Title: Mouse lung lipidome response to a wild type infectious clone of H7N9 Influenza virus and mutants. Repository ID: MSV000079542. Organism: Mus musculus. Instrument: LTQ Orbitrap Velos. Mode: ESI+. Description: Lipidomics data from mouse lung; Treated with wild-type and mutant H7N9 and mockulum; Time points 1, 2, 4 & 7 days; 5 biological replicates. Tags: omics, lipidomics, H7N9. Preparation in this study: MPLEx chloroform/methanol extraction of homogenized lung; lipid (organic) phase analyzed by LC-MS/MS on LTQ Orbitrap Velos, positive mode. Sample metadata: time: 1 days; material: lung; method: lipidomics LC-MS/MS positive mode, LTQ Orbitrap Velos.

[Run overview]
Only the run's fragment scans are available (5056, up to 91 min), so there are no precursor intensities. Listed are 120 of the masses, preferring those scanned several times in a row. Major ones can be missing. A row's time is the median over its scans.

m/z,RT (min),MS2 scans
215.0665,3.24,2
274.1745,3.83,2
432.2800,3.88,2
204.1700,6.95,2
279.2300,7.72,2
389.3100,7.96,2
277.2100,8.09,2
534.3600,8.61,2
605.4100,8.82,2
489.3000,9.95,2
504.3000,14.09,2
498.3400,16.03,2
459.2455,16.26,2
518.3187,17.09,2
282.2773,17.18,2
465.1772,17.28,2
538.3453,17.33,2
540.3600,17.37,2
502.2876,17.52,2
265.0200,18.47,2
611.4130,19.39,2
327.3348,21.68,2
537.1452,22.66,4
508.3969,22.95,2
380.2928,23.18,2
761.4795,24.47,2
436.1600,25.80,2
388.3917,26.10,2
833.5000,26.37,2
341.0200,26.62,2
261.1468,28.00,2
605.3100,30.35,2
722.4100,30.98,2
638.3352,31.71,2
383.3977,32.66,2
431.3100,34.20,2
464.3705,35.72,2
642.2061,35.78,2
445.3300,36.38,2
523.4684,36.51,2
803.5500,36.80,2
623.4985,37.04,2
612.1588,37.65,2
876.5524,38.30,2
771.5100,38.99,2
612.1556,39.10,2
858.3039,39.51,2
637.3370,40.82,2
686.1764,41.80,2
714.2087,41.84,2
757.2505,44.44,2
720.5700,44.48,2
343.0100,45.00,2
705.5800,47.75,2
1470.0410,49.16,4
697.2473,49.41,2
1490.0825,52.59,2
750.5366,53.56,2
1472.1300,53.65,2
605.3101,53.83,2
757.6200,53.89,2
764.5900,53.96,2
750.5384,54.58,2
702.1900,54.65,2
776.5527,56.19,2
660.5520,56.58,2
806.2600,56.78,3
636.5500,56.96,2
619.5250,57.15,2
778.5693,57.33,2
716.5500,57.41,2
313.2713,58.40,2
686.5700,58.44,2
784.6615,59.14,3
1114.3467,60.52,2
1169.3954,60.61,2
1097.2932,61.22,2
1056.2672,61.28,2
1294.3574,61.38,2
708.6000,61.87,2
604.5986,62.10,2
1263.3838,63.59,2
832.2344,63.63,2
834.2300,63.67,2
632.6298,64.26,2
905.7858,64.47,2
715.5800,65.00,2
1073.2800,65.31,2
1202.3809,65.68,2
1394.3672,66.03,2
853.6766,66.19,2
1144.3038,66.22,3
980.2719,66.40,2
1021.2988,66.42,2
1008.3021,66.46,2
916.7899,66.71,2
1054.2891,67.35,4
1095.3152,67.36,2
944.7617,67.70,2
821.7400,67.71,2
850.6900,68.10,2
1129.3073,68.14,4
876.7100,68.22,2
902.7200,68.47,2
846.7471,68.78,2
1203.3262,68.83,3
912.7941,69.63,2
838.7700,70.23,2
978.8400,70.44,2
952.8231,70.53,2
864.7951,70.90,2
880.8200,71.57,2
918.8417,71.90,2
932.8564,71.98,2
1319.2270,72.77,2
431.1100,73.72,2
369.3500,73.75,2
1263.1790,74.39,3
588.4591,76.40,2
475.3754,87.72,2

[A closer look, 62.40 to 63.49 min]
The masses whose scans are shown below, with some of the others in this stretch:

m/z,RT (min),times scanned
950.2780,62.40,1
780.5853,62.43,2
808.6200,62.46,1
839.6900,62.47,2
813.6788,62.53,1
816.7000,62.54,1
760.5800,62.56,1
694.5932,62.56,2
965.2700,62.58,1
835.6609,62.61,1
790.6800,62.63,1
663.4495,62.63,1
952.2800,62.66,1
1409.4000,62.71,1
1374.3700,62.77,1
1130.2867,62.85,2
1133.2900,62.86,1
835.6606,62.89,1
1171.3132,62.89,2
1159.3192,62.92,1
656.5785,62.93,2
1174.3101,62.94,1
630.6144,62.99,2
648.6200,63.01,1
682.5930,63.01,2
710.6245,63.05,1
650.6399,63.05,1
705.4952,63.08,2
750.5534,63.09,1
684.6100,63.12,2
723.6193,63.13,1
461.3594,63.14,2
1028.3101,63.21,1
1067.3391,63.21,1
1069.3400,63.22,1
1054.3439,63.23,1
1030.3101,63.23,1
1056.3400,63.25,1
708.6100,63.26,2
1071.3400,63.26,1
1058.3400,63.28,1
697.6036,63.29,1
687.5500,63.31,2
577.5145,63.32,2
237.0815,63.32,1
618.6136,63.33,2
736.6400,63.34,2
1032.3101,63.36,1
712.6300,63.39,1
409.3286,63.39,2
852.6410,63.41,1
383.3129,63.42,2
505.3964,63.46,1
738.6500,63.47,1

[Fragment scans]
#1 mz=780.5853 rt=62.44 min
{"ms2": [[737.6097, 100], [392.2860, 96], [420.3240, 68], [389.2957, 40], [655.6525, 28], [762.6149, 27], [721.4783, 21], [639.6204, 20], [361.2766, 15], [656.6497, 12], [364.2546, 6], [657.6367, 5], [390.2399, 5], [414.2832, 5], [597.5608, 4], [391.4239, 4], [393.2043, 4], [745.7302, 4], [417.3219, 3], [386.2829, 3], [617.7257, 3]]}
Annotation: Ion formula probably C45H83NO7P+.

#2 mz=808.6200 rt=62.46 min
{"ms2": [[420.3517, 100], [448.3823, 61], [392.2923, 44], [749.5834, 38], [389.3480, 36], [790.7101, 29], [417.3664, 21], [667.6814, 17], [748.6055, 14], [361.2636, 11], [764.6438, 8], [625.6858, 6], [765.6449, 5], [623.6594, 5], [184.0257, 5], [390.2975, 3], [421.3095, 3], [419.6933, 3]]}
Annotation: Ion formula probably C47H87NO7P+. This scan alone may not settle the call. (p = 0.64).
Peaks:
  749.5834 C45H82O6P+ loss of C2H5NO

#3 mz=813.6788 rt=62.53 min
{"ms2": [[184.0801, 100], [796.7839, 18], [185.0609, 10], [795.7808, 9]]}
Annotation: Ion formula probably C47H94N2O6P+. This scan alone may not settle the call.

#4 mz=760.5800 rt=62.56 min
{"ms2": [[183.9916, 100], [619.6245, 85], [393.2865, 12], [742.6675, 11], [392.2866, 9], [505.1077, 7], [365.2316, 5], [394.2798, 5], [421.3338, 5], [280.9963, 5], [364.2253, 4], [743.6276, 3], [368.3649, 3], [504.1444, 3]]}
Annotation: Likely the lipid PC 34:1 (C42H82NO8P, [M+H]+). (p = 0.74).
Peaks:
  183.9916 C7H5O4P+•
  365.2316 C21H33O5+
  393.2865 C23H39NO4+•

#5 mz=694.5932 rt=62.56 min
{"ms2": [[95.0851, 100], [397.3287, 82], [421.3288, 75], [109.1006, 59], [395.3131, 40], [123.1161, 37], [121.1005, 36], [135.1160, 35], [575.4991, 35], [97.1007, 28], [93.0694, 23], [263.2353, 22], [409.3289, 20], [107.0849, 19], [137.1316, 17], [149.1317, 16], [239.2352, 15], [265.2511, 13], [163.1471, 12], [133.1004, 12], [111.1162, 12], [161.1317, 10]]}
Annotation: Ion formula probably C42H80NO6+.
Peaks:
  93.0694 C7H9+
  95.0851 C7H11+
  97.1007 C7H13+
  107.0849 C8H11+
  109.1006 C8H13+
  111.1162 C8H15+
  121.1005 C9H13+
  123.1161 C9H15+
  133.1004 C10H13+
  135.1160 C10H15+
  137.1316 C10H17+
  149.1317 C11H17+
  161.1317 C12H17+
  163.1471 C12H19+
  239.2352 C16H31O+
  263.2353 C18H31O+
  265.2511 C18H33O+
  395.3131 C24H43O4+
  397.3287 C24H45O4+
  409.3289 C25H45O4+
  421.3288 C26H45O4+
  575.4991 C37H67O4+

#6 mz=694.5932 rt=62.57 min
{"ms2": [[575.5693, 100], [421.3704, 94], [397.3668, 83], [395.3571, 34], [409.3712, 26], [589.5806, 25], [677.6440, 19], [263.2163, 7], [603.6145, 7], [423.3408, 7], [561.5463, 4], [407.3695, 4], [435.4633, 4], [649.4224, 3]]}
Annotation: The ion is C42H80NO6+. This scan alone may not settle the call.

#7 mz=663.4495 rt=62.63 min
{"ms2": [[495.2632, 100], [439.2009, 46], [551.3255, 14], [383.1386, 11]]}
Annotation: Likely Tris(2,4-di-tert-butylphenyl)phosphate, CC(C)(C)c1ccc(OP(=O)(Oc2ccc(C(C)(C)C)cc2C(C)(C)C)Oc2ccc(C(C)(C)C)cc2C(C)(C)C)c(C(C)(C)C)c1 or a close isomer (C42H63O4P, [M+H]+). (p = 0.83).
Peaks:
  383.1386 C22H24O4P+
  439.2009 C26H32O4P+
  495.2632 C30H40O4P+
  551.3255 C34H48O4P+
Possible structures for C42H63O4P [M+H]+ (probability):
  Tris(2,4-di-tert-butylphenyl)phosphate, CC(C)(C)c1ccc(OP(=O)(Oc2ccc(C(C)(C)C)cc2C(C)(C)C)Oc2ccc(C(C)(C)C)cc2C(C)(C)C)c(C(C)(C)C)c1 43%
  tris(3,5-ditert-butylphenyl) phosphate, CC(C)(C)c1cc(OP(=O)(Oc2cc(C(C)(C)C)cc(C(C)(C)C)c2)Oc2cc(C(C)(C)C)cc(C(C)(C)C)c2)cc(C(C)(C)C)c1 3%
  something else 54%

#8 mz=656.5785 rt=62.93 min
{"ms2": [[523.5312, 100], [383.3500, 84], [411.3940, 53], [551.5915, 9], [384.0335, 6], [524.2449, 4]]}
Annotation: The ion is C39H78NO6+. (p = 0.92).
Peaks:
  383.3500 C24H47O3+

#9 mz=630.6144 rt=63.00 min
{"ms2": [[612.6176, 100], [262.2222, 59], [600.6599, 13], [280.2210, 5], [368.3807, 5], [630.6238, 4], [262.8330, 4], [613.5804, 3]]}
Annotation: Ion formula probably C42H80NO2+. This scan alone may not settle the call. Some main peaks are unassigned, so the spectrum may be mixed.

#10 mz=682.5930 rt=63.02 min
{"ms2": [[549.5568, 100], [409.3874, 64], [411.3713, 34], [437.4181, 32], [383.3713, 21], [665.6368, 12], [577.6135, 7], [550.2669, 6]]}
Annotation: Ion formula probably C41H80NO6+. (p = 0.50).
Peaks:
  549.5568 C37H73O2+

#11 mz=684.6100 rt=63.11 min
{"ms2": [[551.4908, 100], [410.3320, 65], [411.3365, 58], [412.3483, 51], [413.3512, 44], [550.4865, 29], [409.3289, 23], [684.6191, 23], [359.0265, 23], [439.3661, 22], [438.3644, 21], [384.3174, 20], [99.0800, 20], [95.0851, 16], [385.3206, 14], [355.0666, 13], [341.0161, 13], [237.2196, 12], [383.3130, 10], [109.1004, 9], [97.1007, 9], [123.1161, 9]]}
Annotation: Ion formula probably C41H82NO6+. This scan alone may not settle the call.

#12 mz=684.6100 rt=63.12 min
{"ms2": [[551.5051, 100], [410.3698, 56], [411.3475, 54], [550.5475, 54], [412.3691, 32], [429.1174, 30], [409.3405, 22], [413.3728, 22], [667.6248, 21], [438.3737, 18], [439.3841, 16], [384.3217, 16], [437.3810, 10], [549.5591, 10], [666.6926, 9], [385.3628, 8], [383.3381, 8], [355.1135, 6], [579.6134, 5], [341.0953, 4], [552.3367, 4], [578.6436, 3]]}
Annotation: Ion formula probably C41H82NO6+.

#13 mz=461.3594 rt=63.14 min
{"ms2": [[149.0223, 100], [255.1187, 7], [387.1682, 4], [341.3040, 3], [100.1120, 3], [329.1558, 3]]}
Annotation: Likely formula C29H48O4 ([M+H]+, ion C29H49O4+). (p = 0.91). Class: Benzene and substituted derivatives.
Peaks:
  149.0223 C8H5O3+
Possible structures for C29H48O4 [M+H]+ (probability):
  1-O-decyl 2-O-undecyl benzene-1,2-dicarboxylate, CCCCCCCCCCCOC(=O)c1ccccc1C(=O)OCCCCCCCCCC 16%
  2-henicosoxycarbonylbenzoic acid, CCCCCCCCCCCCCCCCCCCCCOC(=O)c1ccccc1C(=O)O 10%
  2-O-heptan-2-yl 1-O-tetradecyl benzene-1,2-dicarboxylate, CCCCCCCCCCCCCCOC(=O)c1ccccc1C(=O)OC(C)CCCCC 3%
  something else 71%

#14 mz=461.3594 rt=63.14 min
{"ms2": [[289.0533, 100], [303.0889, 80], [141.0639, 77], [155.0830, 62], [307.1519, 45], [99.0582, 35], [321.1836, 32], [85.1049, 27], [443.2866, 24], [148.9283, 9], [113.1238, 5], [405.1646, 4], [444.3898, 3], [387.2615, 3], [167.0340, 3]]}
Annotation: The ion is C29H49O4+. This scan alone may not settle the call. Some main peaks are unassigned, so the spectrum may be mixed.

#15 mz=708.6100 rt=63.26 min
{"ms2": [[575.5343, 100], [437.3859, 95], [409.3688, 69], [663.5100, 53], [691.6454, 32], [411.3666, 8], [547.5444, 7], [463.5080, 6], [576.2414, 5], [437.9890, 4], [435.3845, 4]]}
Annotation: The ion is C43H82NO6+. This scan alone may not settle the call. (p = 0.98).
Peaks:
  547.5444 C37H71O2+
  575.5343 C38H71O3+

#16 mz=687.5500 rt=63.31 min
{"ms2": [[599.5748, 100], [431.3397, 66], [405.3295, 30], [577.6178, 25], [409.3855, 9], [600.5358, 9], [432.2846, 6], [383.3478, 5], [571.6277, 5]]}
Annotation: The ion is C41H76NaO6+. This scan alone may not settle the call.

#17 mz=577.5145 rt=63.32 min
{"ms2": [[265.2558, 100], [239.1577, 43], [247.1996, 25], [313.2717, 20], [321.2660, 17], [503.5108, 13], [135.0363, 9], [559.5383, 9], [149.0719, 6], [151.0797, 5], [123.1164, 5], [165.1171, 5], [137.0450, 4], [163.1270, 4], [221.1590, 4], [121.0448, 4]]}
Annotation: The ion is C37H69O4+. This scan alone may not settle the call.

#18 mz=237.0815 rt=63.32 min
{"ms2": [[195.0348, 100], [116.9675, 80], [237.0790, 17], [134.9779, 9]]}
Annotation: Reads as inorganic or metal-containing ion. (p = 0.93)

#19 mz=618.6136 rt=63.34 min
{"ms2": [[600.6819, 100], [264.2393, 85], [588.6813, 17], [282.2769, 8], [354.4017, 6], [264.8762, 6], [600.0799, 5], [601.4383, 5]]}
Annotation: Ion formula probably C41H80NO2+. Some main peaks are unassigned, so the spectrum may be mixed.

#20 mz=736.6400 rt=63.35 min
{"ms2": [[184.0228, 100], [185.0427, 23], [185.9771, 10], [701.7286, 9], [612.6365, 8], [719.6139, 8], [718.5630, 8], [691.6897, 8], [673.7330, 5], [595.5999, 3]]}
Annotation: Ion formula probably C45H86NO6+. (p = 0.76).
Peaks:
  184.0228 C7H6NO5+
  185.0427 C8H9O5+
  719.6139 C45H83O6+ loss of NH3

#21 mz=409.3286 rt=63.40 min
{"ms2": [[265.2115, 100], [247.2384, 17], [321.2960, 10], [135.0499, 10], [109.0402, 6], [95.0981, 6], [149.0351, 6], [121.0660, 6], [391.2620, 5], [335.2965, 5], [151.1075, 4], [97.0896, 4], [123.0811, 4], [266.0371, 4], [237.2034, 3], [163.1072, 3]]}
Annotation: The ion is C25H45O4+. This scan alone may not settle the call. Some main peaks are unassigned, so the spectrum may be mixed.

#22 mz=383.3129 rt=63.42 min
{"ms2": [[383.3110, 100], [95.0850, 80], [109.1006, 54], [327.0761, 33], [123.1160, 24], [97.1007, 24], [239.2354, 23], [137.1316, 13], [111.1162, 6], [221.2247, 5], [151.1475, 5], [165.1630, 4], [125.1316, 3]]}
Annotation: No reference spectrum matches. No formula scored well. Small ions: 165.1630 C12H21+, 151.1475 C11H19+, 137.1316 C10H17+, 123.1160 C9H15+, 111.1162 C8H15+, 109.1006 C8H13+, 97.1007 C7H13+, 95.0850 C7H11+.

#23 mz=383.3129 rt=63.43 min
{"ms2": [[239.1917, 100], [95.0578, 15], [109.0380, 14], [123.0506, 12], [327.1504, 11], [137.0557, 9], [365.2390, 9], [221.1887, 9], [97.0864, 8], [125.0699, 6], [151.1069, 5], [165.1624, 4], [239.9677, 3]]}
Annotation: The ion is C23H43O4+. This scan alone may not settle the call. Some main peaks are unassigned, so the spectrum may be mixed.

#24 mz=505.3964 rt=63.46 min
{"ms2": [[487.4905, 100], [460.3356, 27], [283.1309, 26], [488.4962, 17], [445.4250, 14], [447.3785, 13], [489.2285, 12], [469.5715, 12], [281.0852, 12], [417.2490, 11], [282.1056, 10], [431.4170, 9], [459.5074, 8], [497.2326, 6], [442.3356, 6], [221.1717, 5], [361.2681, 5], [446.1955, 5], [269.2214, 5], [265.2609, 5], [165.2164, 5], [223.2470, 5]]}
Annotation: Reads as siloxane background ion. This scan alone may not settle the call. (p = 0.93)

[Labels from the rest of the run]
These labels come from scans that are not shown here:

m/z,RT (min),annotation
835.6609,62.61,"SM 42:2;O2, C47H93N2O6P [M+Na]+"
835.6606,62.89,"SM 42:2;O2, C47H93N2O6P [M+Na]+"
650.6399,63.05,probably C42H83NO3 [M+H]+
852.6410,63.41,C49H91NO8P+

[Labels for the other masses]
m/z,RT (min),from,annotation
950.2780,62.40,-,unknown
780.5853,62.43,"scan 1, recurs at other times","tentatively C45H83NO7P+ (perhaps background, or a peak's tail)"
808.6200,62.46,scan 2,tentatively C47H87NO7P+
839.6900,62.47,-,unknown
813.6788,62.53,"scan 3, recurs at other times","tentatively C47H94N2O6P+ (perhaps background, or a peak's tail)"
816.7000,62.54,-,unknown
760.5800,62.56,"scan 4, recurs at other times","likely PC 34:1, C42H82NO8P [M+H]+ (perhaps background, or a peak's tail)"
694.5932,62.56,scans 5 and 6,tentatively C42H80NO6+
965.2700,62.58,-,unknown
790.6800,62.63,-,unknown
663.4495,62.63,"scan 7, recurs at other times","likely Tris(2,4-di-tert-butylphenyl)phosphate or an isomer, C42H63O4P [M+H]+, usually a lab contaminant (perhaps background, or a peak's tail)"
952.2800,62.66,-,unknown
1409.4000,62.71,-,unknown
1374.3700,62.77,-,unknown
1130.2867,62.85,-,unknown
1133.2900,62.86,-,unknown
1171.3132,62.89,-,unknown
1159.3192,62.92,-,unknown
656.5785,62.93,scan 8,C39H78NO6+
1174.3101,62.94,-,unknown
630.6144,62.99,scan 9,tentatively C42H80NO2+ (the spectrum may be mixed)
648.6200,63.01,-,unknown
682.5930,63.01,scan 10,tentatively C41H80NO6+
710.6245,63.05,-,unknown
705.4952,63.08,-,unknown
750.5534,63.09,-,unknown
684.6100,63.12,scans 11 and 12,tentatively C41H82NO6+
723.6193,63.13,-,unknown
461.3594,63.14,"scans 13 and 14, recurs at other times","probably C29H48O4 [M+H]+ (perhaps background, or a peak's tail)"
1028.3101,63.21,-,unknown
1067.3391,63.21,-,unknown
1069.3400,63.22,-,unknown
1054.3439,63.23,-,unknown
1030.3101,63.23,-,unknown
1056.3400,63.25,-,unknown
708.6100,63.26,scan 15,probably C43H82NO6+
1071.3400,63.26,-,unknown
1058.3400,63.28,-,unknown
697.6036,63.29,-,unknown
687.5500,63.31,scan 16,probably C41H76NaO6+
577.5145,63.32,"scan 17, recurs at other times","probably C37H69O4+ (perhaps background, or a peak's tail)"
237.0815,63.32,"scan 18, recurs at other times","probably an inorganic or metal-containing ion (perhaps background, or a peak's tail)"
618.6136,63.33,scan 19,tentatively C41H80NO2+ (the spectrum may be mixed)
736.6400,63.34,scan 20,tentatively C45H86NO6+
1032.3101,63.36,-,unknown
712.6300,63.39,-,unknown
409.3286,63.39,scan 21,probably C25H45O4+ (the spectrum may be mixed)
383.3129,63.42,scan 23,probably C23H43O4+ (the spectrum may be mixed)
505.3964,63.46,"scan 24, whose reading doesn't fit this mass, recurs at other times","unknown (perhaps background, or a peak's tail)"
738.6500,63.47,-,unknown